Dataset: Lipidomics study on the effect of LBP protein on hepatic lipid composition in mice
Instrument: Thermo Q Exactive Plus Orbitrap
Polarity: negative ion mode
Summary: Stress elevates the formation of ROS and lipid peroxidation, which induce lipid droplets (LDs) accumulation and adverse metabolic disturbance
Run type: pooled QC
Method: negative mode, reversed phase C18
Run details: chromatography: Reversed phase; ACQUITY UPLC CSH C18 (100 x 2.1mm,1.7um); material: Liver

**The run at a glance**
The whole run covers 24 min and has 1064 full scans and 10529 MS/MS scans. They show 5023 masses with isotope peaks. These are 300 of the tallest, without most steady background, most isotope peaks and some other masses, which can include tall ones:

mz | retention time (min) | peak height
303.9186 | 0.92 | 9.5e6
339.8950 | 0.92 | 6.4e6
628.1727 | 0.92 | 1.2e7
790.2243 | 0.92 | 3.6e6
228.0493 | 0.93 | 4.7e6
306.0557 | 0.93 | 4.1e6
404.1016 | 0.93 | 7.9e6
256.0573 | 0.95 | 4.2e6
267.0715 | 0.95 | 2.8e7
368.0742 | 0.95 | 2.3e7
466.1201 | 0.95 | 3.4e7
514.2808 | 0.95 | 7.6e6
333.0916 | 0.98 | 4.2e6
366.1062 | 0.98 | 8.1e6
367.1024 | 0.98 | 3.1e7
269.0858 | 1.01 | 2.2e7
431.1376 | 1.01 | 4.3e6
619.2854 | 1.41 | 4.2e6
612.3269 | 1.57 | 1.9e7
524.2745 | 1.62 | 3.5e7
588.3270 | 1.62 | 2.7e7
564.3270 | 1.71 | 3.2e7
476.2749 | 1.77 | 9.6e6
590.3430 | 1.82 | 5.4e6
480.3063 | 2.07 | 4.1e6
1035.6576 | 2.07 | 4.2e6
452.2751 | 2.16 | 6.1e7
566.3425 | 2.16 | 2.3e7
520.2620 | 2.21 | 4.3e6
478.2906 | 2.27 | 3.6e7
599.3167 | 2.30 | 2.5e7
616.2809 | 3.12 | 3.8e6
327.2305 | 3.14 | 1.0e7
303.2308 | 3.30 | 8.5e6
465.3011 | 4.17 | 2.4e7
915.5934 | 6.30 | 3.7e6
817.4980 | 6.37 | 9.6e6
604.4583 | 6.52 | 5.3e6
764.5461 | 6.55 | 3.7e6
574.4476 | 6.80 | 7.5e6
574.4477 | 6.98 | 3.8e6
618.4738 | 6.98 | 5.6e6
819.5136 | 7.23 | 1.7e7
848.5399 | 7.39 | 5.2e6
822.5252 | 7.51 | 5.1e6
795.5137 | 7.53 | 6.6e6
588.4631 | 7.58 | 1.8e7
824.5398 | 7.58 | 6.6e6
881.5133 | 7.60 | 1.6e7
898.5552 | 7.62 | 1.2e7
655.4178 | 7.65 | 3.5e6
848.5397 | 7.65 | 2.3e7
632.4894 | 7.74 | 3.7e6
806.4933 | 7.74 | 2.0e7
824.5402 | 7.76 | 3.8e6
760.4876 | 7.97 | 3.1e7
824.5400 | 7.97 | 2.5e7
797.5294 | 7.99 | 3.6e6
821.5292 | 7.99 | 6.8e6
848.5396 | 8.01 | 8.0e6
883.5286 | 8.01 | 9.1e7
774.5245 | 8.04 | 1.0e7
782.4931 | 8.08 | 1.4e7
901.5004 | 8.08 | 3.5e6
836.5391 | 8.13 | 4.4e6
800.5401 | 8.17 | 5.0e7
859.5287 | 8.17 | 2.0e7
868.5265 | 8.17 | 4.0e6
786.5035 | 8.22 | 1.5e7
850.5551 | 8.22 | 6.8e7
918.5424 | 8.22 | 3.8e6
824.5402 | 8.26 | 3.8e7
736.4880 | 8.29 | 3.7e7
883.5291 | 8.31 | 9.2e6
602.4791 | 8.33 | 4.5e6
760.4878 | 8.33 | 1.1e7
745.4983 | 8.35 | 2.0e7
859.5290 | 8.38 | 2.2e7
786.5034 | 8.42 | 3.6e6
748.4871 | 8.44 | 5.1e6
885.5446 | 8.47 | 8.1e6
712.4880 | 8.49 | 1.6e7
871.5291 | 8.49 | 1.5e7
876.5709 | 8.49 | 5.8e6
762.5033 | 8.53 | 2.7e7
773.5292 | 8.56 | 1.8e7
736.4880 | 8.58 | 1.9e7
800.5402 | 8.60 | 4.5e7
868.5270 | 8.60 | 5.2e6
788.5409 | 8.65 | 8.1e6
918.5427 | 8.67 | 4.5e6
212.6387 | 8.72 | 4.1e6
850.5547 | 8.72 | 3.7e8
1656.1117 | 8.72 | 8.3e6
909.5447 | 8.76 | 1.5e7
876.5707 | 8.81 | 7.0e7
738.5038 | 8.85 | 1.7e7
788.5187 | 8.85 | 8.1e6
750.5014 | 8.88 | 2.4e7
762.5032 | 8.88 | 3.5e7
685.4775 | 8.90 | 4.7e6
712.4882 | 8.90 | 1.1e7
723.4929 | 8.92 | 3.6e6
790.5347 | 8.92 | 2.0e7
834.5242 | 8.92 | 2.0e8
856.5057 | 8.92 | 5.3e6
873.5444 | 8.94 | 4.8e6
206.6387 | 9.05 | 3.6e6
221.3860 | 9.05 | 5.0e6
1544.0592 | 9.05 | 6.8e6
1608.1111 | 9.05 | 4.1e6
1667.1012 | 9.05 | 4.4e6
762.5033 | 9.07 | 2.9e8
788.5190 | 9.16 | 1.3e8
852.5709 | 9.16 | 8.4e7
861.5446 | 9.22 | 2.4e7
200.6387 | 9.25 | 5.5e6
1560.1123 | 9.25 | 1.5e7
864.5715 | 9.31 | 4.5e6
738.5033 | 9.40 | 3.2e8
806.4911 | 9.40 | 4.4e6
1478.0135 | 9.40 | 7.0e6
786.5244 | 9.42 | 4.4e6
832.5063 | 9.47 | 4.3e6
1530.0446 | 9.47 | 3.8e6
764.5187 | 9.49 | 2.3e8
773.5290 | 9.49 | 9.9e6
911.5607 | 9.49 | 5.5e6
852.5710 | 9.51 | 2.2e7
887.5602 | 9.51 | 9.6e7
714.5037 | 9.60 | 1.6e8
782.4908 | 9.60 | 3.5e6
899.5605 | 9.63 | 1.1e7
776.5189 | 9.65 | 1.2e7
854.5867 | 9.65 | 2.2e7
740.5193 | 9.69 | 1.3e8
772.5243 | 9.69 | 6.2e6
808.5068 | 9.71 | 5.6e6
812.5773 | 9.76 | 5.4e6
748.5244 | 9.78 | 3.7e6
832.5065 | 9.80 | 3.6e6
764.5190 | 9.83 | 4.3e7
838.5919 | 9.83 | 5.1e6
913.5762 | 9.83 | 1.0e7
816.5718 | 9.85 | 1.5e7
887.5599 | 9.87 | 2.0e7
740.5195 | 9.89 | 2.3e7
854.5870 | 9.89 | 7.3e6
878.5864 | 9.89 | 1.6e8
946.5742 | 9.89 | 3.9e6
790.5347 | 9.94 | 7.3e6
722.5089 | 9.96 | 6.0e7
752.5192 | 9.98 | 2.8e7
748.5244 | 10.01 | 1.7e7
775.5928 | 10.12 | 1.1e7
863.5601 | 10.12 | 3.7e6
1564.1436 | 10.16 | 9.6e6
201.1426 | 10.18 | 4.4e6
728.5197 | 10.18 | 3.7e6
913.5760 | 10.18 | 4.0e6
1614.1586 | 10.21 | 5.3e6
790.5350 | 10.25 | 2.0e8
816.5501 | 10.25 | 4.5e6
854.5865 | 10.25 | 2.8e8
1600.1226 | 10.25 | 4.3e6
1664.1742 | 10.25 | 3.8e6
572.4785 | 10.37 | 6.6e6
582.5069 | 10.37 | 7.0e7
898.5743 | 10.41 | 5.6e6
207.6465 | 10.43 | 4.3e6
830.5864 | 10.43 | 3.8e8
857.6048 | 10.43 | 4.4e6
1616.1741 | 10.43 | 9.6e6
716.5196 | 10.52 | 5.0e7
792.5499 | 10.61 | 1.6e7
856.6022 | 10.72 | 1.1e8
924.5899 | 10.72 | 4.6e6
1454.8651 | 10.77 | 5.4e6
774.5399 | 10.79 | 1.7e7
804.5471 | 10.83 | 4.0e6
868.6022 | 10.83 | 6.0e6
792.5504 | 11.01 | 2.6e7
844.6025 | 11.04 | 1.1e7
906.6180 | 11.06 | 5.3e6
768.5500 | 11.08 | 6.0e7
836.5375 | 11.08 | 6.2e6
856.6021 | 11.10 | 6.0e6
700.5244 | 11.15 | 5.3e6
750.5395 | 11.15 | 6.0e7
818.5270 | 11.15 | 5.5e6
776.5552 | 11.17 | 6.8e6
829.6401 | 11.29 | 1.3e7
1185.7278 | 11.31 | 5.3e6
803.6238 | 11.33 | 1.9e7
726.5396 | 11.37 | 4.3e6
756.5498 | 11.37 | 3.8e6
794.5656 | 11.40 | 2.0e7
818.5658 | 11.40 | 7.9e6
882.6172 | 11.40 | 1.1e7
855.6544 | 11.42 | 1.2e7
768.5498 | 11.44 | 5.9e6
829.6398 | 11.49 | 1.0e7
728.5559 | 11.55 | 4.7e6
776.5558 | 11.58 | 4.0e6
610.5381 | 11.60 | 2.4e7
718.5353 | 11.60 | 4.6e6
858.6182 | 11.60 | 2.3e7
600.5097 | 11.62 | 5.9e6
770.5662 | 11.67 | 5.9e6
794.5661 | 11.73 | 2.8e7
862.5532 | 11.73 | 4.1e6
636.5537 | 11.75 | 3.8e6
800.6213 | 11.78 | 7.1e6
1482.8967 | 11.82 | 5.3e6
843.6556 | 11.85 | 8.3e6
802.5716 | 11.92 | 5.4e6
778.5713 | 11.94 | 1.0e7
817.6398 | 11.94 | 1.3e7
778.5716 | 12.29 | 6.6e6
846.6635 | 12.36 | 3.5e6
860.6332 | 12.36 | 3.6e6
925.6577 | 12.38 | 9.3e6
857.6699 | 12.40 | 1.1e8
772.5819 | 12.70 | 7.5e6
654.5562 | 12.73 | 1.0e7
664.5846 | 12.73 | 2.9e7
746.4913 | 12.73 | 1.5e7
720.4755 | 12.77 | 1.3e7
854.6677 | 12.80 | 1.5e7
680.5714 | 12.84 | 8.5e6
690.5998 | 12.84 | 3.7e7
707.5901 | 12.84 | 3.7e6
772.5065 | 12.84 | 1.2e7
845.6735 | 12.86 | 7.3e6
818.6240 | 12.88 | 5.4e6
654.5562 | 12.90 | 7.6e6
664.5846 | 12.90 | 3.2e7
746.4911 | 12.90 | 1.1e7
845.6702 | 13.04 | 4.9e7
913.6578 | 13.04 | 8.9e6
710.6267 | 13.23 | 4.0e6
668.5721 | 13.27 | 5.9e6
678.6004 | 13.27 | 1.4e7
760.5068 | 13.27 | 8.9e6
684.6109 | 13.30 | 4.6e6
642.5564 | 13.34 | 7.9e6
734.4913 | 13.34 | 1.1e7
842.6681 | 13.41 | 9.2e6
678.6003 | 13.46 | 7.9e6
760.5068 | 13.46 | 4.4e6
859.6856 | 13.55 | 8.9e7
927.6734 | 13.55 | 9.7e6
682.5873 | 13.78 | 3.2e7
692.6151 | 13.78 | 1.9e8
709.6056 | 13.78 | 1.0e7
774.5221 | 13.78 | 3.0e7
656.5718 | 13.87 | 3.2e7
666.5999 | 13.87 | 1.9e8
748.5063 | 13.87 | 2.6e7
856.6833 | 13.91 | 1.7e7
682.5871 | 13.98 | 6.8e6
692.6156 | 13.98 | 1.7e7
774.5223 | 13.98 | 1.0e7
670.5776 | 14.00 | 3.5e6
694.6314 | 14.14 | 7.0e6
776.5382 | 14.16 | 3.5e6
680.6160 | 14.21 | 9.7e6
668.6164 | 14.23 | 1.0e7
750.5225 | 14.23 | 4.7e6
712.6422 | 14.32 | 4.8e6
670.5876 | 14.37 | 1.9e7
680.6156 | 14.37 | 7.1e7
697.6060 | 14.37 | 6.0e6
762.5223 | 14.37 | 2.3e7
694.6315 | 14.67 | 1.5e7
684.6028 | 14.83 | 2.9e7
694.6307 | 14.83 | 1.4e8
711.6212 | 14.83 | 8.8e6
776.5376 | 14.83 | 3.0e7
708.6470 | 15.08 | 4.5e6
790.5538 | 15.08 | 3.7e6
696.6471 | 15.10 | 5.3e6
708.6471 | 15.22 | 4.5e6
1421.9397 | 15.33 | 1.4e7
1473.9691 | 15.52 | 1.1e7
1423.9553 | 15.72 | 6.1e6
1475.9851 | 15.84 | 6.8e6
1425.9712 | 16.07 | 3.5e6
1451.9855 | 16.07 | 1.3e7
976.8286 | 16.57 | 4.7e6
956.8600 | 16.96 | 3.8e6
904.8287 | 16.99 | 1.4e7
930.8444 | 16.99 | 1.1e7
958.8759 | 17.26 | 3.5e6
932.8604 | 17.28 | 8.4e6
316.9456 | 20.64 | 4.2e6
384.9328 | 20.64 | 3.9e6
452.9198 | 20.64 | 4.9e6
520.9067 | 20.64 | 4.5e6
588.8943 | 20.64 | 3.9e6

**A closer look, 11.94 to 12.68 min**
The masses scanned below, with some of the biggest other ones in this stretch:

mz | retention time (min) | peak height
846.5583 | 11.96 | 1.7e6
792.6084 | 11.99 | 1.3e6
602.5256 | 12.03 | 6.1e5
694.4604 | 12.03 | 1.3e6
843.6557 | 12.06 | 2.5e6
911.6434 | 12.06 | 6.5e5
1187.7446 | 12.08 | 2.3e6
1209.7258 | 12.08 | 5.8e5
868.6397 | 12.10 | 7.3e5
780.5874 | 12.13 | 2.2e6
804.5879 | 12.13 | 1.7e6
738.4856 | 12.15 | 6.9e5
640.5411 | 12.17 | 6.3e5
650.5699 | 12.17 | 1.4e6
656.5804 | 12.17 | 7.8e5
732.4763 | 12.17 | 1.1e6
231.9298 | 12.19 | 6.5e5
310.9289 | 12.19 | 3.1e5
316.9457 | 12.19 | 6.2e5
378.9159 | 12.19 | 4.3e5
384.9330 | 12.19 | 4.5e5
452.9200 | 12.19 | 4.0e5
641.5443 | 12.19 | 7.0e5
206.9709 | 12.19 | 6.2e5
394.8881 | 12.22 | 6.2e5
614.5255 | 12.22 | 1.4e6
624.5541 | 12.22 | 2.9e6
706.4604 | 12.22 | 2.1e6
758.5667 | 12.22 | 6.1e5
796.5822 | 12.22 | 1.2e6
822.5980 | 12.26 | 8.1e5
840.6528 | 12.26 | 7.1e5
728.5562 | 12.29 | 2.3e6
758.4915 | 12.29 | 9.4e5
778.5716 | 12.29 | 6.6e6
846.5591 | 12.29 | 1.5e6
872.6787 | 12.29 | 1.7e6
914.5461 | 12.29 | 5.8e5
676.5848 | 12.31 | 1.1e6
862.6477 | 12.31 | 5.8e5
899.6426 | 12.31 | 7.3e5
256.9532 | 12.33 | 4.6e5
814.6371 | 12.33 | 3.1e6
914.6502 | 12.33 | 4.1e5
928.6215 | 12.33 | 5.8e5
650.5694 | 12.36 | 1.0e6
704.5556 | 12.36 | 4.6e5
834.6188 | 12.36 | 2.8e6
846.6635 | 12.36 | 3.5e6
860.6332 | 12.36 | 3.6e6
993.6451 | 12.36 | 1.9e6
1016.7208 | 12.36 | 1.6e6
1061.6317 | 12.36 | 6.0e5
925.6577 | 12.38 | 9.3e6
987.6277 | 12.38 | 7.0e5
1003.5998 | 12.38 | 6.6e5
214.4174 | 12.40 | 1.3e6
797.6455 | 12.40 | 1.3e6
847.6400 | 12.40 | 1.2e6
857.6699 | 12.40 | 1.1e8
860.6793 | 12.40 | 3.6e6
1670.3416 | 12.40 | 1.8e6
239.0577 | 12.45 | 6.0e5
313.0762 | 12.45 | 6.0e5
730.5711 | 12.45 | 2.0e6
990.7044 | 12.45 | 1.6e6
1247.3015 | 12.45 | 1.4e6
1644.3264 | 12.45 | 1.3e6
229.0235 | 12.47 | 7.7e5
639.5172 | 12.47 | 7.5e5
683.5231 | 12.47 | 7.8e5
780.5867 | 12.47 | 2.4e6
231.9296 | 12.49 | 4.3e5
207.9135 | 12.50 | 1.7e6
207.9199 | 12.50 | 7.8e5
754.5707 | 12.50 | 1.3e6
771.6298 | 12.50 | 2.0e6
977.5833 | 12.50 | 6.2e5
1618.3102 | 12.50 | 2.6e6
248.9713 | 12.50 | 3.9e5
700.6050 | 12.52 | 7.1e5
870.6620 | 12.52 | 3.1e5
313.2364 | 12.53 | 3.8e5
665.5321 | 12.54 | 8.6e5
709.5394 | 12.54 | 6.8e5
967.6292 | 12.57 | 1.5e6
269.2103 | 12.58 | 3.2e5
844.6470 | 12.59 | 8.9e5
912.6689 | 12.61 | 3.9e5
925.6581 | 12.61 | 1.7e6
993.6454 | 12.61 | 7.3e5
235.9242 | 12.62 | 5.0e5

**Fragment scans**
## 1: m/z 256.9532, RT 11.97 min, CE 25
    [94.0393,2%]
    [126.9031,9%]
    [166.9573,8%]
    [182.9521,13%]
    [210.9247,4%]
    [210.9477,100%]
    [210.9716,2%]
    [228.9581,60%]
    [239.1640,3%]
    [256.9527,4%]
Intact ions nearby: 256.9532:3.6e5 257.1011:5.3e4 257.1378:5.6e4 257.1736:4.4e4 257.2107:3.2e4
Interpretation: Likely inorganic or metal-containing ion. Confidence 0.80.

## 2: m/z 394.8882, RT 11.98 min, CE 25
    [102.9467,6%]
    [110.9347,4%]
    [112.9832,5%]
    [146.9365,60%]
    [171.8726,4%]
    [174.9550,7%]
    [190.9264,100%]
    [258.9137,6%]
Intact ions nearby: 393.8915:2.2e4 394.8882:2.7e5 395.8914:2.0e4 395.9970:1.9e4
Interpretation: Likely inorganic or metal-containing ion. Confidence 0.80.

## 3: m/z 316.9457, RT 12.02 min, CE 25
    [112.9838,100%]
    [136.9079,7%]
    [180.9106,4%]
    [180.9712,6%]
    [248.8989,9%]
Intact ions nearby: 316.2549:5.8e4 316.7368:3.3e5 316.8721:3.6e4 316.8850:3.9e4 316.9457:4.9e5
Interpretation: Likely inorganic or metal-containing ion. Confidence 0.80.

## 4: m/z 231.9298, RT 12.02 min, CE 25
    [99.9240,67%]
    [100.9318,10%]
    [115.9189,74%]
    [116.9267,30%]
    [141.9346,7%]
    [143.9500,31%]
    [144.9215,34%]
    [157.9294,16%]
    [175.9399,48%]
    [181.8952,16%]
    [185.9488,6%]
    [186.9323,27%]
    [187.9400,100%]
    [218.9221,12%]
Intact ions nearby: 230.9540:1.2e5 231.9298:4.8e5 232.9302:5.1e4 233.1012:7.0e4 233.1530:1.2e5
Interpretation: Likely inorganic or metal-containing ion. Confidence 0.80.

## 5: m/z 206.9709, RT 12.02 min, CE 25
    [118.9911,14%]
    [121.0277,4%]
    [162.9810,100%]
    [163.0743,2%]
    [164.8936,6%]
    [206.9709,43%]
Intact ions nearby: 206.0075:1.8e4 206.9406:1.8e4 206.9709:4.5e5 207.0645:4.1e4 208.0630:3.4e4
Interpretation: Likely inorganic or metal-containing ion. A better scan would help confirm this. Confidence 0.78.

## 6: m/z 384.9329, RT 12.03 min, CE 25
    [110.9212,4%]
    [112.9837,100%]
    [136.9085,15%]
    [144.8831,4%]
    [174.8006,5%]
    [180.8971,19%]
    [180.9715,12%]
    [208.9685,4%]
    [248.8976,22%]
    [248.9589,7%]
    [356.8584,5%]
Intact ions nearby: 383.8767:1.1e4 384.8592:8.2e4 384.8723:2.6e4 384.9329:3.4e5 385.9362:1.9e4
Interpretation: Likely inorganic or metal-containing ion. Confidence 0.80.

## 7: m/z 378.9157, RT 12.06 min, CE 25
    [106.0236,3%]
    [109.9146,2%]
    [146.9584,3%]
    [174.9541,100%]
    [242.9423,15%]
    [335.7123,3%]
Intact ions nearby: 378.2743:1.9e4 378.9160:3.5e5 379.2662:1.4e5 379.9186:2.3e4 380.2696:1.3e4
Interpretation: Likely inorganic or metal-containing ion. Confidence 0.80.

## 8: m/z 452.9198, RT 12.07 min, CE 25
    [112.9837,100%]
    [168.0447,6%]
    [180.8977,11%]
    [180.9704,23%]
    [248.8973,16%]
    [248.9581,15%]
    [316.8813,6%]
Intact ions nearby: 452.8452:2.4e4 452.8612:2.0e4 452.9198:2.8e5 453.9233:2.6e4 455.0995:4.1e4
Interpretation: Likely inorganic or metal-containing ion. Confidence 0.80.

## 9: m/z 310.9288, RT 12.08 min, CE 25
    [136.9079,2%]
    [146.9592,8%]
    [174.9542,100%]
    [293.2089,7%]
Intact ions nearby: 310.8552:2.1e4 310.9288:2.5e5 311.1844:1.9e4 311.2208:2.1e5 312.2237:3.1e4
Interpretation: Likely inorganic or metal-containing ion. Confidence 0.80. The spectrum may be mixed.

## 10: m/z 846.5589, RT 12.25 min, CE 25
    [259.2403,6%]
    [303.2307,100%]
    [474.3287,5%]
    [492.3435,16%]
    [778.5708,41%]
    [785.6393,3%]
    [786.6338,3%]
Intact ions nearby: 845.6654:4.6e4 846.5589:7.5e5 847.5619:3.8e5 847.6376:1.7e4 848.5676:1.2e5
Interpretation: Likely the lipid PE O-40:5 (C45H82NO7P, [M-H+HCOONa]-). This ion alone may not settle the call. Confidence 0.73.
Annotated peaks:
259.2403 = C19H31-
303.2307 = C20H31O2-
474.3287 = C23H50NNaO5P-
778.5708 = C45H81NO7P- loss of CHNaO2

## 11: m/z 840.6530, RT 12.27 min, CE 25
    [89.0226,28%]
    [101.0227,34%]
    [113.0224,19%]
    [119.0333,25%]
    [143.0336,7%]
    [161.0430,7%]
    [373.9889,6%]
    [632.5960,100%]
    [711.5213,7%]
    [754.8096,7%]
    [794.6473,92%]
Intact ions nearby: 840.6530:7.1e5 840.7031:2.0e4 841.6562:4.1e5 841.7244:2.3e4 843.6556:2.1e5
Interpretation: Composition C48H90NO10-; not identified further. Confidence 1.00.
Annotated peaks:
101.0227 = C4H5O3-
119.0333 = C4H7O4-
143.0336 = C6H7O4-
794.6473 = C47H88NO8- loss of CH2O2

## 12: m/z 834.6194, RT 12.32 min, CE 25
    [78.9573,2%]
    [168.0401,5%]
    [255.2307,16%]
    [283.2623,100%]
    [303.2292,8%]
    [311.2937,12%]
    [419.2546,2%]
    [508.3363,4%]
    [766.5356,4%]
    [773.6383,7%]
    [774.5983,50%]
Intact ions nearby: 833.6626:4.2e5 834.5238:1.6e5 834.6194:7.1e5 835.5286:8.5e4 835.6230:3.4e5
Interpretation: The fragments point to phosphatidylcholine: PC 18:0_18:0, C44H88NO8P, [M+HCOO]-. The spectrum gives chain length, not branching or attachment site.
Annotated peaks:
255.2307 = C16H31O2-
283.2623 = C18H35O2-
311.2937 = C20H39O2-
508.3363 = C25H51NO7P-
774.5983 = C43H85NO8P- loss of C2H4O2

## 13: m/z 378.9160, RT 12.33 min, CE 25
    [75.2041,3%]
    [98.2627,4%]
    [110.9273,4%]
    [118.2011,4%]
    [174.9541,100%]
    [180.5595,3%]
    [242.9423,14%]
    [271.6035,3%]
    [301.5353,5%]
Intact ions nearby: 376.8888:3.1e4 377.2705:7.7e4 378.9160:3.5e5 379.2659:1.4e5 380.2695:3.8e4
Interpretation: Likely inorganic or metal-containing ion. A better scan would help confirm this. Confidence 0.78.

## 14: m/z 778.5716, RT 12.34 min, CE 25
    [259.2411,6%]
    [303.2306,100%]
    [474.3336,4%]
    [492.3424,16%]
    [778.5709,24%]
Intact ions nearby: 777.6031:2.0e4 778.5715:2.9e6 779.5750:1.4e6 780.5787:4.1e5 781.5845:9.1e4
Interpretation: Appears at about the same time as scan 10, and the two masses fit one molecule, C45H82NO7P, as [M-H+HCOONa]- there and [M-H]- here. That would make the ion C45H81NO7P-.
Annotated peaks:
259.2411 = C19H31-
303.2306 = C20H31O2-
492.3424 = C25H51NO6P-
778.5709 = C45H81NO7P- (precursor)

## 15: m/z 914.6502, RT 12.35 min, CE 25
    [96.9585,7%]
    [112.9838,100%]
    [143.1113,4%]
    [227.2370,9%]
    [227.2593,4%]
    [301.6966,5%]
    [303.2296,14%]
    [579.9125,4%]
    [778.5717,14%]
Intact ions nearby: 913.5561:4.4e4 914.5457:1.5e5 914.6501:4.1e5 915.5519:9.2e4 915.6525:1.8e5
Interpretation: Best ion formula, uncertain: C48H93NNaO13-. This ion alone may not settle the call. Confidence 0.65.
Annotated peaks:
112.9838 = C2H2NaO4-
227.2370 = C15H31O-

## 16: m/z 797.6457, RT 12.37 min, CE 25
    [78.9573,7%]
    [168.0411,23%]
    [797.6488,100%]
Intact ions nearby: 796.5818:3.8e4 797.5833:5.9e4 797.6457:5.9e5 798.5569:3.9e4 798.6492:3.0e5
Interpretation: Likely the lipid SM 41:2;O2 (C46H91N2O6P, [M-H]-). Confidence 0.88.
Annotated peaks:
168.0411 = C4H11NO4P-
797.6488 = C46H90N2O6P- (precursor)

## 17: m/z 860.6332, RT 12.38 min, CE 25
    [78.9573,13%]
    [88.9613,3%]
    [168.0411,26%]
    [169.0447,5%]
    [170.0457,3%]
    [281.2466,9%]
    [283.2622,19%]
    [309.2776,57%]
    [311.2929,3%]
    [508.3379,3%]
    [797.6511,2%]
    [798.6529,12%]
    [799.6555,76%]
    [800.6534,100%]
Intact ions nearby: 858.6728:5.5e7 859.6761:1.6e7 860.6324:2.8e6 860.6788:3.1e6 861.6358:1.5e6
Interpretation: Best ion formula, uncertain: C47H91NO10P-. The spectrum may be mixed.

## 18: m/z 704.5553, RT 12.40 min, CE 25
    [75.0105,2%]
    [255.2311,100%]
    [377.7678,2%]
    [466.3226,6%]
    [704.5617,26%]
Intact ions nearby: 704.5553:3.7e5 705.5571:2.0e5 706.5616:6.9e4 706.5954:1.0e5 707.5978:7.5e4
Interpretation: Likely formula C39H80NO7P ([M-H]-, ion C39H79NO7P-). A better scan would help confirm this. Confidence 0.91.
Annotated peaks:
255.2311 = C16H31O2-
704.5617 = C39H79NO7P- (precursor)

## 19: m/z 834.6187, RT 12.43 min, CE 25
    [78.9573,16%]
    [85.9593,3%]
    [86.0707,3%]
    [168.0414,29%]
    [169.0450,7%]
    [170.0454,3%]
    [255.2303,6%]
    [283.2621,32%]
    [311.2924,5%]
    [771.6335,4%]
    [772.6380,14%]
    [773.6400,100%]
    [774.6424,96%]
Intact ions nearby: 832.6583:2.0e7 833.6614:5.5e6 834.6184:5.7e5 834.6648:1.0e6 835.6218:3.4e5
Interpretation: Best ion formula, uncertain: C45H89NO10P-. The spectrum may be mixed.

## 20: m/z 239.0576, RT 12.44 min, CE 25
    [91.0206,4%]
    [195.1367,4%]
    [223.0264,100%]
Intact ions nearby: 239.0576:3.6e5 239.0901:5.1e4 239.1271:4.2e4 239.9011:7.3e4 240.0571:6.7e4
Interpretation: Candidate ion formulas, none certain: C11H12ClN2O2-, score 0.69. The first would be C11H13ClN2O2 as [M-H]-. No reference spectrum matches.

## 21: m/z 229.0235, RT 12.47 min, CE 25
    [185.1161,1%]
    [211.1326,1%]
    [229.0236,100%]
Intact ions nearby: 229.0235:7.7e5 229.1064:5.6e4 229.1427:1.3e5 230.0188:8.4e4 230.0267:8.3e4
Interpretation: Likely inorganic or metal-containing ion. A better scan would help confirm this. Confidence 0.78.

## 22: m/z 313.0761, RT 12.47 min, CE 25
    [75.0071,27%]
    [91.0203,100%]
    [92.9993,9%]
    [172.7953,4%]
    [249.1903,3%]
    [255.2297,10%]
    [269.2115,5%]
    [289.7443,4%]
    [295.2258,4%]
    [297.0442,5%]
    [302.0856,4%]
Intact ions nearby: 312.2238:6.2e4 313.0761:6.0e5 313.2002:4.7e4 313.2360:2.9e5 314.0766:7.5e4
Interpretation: Candidate ion formulas, none certain: C12H14FN4O3S-, score 0.27. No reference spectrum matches.

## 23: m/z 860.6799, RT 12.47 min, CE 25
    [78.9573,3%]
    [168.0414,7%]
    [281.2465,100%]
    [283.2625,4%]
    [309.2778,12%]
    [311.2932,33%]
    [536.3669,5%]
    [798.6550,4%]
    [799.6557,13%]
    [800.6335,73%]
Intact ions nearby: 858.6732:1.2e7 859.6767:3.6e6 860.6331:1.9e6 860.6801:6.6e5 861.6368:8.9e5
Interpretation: Best ion formula, uncertain: C48H94NO11-. This ion alone may not settle the call. Confidence 0.53. The spectrum may be mixed.
Annotated peaks:
281.2465 = C18H33O2-
309.2778 = C20H37O2-
311.2932 = C20H39O2-

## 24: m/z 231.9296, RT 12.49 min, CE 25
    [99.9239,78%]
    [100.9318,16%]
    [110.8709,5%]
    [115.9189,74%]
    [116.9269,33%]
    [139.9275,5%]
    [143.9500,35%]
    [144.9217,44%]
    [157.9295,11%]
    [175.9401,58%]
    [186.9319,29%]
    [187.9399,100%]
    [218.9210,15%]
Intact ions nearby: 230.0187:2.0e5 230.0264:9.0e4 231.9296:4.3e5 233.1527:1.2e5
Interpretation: Likely inorganic or metal-containing ion. Confidence 0.80.

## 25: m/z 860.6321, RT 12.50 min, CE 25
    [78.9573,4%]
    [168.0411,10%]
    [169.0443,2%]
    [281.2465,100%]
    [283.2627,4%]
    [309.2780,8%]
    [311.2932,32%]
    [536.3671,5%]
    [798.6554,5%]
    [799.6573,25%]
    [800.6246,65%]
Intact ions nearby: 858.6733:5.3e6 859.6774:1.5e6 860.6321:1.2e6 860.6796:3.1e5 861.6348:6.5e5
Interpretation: Likely formula C46H90NO8P ([M+HCOO]-, ion C47H91NO10P-). Confidence 0.88. Likely class: Glycerophospholipids.
Annotated peaks:
168.0411 = C4H11NO4P-
281.2465 = C18H33O2-
283.2627 = C18H35O2-
309.2780 = C20H37O2-
311.2932 = C20H39O2-
536.3671 = C27H55NO7P-

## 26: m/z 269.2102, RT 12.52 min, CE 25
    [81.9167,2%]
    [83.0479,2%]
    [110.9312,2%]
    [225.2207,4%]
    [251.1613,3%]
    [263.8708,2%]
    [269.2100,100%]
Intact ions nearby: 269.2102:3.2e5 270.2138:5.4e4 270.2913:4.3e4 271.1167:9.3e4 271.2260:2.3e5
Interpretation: Composition C16H29O3-; not identified further. A better scan would help confirm this.

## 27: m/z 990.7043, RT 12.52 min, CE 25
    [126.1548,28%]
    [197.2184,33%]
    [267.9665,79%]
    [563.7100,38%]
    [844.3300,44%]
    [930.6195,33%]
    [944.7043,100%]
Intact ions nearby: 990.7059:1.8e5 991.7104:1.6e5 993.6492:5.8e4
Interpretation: Best ion formula, uncertain: C53H100NO15-. Some main peaks are unassigned, so the spectrum may be mixed.

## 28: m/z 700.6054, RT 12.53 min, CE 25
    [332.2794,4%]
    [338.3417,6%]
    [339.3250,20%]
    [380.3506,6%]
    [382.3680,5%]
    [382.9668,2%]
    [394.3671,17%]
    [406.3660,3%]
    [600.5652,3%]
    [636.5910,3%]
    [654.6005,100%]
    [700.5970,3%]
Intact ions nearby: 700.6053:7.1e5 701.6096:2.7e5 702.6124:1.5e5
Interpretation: Composition C41H82NO7-; not identified further. Confidence 1.00.
Annotated peaks:
339.3250 = C22H43O2-
380.3506 = C24H46NO2-
394.3671 = C25H48NO2-
654.6005 = C40H80NO5- loss of CH2O2
700.5970 = C41H82NO7- (precursor)

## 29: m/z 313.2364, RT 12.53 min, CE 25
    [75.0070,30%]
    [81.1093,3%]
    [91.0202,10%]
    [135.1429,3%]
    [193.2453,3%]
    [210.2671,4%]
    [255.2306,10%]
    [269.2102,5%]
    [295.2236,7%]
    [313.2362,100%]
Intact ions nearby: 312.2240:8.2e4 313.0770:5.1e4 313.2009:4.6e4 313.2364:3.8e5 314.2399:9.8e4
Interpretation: Best ion formula, uncertain: C18H33O4-. A better scan would help confirm this.

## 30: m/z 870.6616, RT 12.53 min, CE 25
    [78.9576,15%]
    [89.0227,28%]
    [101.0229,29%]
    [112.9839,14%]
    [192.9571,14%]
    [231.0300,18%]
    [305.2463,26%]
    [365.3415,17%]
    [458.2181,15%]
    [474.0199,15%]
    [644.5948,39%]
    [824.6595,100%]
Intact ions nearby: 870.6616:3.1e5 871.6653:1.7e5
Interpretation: Composition C49H92NO11-; not identified further.

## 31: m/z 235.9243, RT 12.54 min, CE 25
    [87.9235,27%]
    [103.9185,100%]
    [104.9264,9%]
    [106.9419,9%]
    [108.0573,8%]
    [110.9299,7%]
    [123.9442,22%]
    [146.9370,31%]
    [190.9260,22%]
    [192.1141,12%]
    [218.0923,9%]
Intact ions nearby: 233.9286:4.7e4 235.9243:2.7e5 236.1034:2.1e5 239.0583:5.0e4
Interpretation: Likely inorganic or metal-containing ion. Confidence 0.80.

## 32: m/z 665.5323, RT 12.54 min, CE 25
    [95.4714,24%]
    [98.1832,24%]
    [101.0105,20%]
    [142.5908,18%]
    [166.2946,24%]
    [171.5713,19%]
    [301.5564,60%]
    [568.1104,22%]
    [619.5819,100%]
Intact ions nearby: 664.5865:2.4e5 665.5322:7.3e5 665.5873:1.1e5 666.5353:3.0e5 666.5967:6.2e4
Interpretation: Best ion formula, uncertain: C40H73O7-. A better scan would help confirm this. Some main peaks are unassigned, so the spectrum may be mixed.

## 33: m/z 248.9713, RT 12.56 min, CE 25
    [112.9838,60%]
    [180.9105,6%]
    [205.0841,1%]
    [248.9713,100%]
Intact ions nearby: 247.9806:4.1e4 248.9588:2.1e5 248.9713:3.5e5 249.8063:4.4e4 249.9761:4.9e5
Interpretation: Likely inorganic or metal-containing ion. Confidence 0.65.

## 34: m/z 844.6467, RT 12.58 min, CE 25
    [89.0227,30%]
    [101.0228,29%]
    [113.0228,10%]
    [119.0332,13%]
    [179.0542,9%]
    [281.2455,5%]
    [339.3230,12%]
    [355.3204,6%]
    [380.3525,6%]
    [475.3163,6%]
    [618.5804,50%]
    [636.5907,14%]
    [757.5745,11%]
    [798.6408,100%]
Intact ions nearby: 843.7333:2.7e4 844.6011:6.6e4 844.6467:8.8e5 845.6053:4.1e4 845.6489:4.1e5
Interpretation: Composition C47H90NO11-; not identified further. Confidence 0.99.
Annotated peaks:
89.0227 = C3H5O3-
101.0228 = C4H5O3-
113.0228 = C5H5O3-
119.0332 = C4H7O4-
179.0542 = C6H11O6-
281.2455 = C18H33O2-
636.5907 = C40H78NO4-
798.6408 = C46H88NO9- loss of CH2O2

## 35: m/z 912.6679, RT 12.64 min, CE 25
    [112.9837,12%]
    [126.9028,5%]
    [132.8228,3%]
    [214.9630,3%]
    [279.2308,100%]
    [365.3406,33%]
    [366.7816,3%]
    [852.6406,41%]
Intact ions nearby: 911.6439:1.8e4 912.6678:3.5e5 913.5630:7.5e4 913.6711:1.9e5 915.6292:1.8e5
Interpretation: [M+HCOO]- of PC 18:2_24:1, C50H94NO8P (rule-based lipid annotation).
Annotated peaks:
279.2308 = C18H31O2-
365.3406 = C24H45O2-
852.6406 = C49H91NO8P- loss of C2H4O2

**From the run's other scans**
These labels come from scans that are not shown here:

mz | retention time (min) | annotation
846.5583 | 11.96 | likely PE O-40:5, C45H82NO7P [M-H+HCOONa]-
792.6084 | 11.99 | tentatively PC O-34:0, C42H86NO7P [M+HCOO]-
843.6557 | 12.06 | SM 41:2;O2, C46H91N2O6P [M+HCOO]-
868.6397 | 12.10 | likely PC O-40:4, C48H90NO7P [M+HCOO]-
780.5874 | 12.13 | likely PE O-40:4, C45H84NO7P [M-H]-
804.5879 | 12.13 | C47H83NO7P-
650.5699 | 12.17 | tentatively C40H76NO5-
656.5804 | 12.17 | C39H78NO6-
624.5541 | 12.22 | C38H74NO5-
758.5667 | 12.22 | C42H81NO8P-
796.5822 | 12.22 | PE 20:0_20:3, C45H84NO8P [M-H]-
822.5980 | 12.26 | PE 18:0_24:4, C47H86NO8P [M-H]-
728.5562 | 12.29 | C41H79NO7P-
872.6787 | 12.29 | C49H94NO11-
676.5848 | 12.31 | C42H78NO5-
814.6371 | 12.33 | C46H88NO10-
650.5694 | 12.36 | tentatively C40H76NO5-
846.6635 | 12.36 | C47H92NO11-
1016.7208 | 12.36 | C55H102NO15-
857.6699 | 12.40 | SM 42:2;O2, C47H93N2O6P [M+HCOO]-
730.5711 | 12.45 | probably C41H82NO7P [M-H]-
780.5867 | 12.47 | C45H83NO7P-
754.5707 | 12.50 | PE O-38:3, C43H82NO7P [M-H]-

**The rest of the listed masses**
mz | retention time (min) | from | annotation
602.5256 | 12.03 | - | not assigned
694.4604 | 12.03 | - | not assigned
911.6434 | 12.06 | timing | probably [M+HCOO+HCOONa]- of the molecule that gives 843.6557 (SM 41:2;O2)
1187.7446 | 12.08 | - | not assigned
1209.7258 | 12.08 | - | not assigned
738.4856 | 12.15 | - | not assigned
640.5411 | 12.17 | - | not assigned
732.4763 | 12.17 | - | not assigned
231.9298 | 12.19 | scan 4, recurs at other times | probably an inorganic or metal-containing ion (perhaps background, or a peak's tail)
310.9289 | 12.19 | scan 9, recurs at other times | probably an inorganic or metal-containing ion (perhaps background, or a peak's tail)
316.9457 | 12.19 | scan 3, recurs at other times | probably an inorganic or metal-containing ion (perhaps background, or a peak's tail)
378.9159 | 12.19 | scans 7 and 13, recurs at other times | probably an inorganic or metal-containing ion (perhaps background, or a peak's tail)
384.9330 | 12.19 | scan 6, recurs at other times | probably an inorganic or metal-containing ion (perhaps background, or a peak's tail)
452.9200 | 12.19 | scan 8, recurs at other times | probably an inorganic or metal-containing ion (perhaps background, or a peak's tail)
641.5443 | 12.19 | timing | probably [M+NO3]- of the molecule that gives 624.5541 (C37H73NO3)
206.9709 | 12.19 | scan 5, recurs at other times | probably an inorganic or metal-containing ion (perhaps background, or a peak's tail)
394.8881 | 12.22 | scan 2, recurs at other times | probably an inorganic or metal-containing ion (perhaps background, or a peak's tail)
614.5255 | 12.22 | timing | probably [M+Cl]- of the molecule that gives 624.5541 (C37H73NO3)
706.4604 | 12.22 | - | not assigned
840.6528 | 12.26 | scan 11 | C48H90NO10-
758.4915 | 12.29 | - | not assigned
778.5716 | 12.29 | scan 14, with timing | probably [M-H]- of the molecule that gives 846.5591 (likely PE O-40:5)
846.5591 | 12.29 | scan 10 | likely PE O-40:5, C45H82NO7P [M-H+HCOONa]-
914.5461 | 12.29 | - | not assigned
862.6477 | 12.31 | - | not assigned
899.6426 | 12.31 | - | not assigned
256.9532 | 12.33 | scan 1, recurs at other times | probably an inorganic or metal-containing ion (perhaps background, or a peak's tail)
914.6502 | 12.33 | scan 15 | tentatively C48H93NNaO13-
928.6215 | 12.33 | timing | probably [M+HCOO+HCOONa]- of the molecule that gives 860.6332 (C46H90NO8P)
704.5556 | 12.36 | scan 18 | probably C39H80NO7P [M-H]-
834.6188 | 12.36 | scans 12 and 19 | PC 18:0_18:0, C44H88NO8P [M+HCOO]-
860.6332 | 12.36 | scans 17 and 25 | probably C46H90NO8P [M+HCOO]-
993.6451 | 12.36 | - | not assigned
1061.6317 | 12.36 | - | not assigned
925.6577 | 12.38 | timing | probably [M+HCOO+HCOONa]- of the molecule that gives 857.6699 (SM 42:2;O2)
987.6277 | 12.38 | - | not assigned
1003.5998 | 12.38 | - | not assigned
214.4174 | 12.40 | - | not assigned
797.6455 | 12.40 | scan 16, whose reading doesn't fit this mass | not assigned
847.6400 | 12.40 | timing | probably [M+Cl]- of the molecule that gives 857.6699 (SM 42:2;O2)
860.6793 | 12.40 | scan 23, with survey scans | probably an isotope peak of 857.6699, and not the ion that its scan alone suggests
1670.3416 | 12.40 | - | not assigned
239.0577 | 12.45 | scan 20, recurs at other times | not assigned (perhaps background, or a peak's tail)
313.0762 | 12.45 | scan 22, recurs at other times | not assigned (perhaps background, or a peak's tail)
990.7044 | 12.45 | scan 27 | tentatively C53H100NO15- (the spectrum may be mixed)
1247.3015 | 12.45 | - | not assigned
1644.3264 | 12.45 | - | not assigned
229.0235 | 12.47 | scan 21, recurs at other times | probably an inorganic or metal-containing ion (perhaps background, or a peak's tail)
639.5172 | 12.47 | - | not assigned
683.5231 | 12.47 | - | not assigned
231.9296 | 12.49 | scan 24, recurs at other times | probably an inorganic or metal-containing ion (perhaps background, or a peak's tail)
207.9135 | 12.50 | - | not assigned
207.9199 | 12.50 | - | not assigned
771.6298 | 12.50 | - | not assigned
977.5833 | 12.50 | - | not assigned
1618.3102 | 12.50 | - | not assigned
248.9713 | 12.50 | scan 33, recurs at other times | probably an inorganic or metal-containing ion (perhaps background, or a peak's tail)
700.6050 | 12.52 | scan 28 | C41H82NO7-
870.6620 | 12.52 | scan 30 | probably C49H92NO11-
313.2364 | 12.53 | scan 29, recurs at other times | tentatively C18H33O4- (perhaps background, or a peak's tail)
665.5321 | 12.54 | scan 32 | tentatively C40H73O7- (the spectrum may be mixed)
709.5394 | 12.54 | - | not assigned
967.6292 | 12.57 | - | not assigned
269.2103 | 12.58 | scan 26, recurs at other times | probably C16H29O3- (perhaps background, or a peak's tail)
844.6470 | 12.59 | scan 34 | C47H90NO11-
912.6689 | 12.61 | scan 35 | PC 18:2_24:1, C50H94NO8P [M+HCOO]-
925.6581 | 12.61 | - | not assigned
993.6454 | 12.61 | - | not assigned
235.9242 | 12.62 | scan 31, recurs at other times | probably an inorganic or metal-containing ion (perhaps background, or a peak's tail)

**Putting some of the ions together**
- At 12.06 min, 2 masses probably come from one molecule, SM 41:2;O2 (C46H91N2O6P): 843.6557 [M+HCOO]- and 911.6434 [M+HCOO+HCOONa]-.
- At 12.22 min, 3 masses probably come from one molecule, C37H73NO3: 624.5541 [M+HCOO]-, 614.5255 [M+Cl]- and 641.5443 [M+NO3]-.
- At 12.29 min, 2 masses probably come from one molecule, likely PE O-40:5 (C45H82NO7P): 846.5591 [M-H+HCOONa]- and 778.5716 [M-H]-.
- At 12.36 min, 2 masses probably come from one molecule, C46H90NO8P: 860.6332 [M+HCOO]- and 928.6215 [M+HCOO+HCOONa]-.
- At 12.40 min, 3 masses probably come from one molecule, SM 42:2;O2 (C47H93N2O6P): 857.6699 [M+HCOO]-, 847.6400 [M+Cl]- and 925.6577 [M+HCOO+HCOONa]-.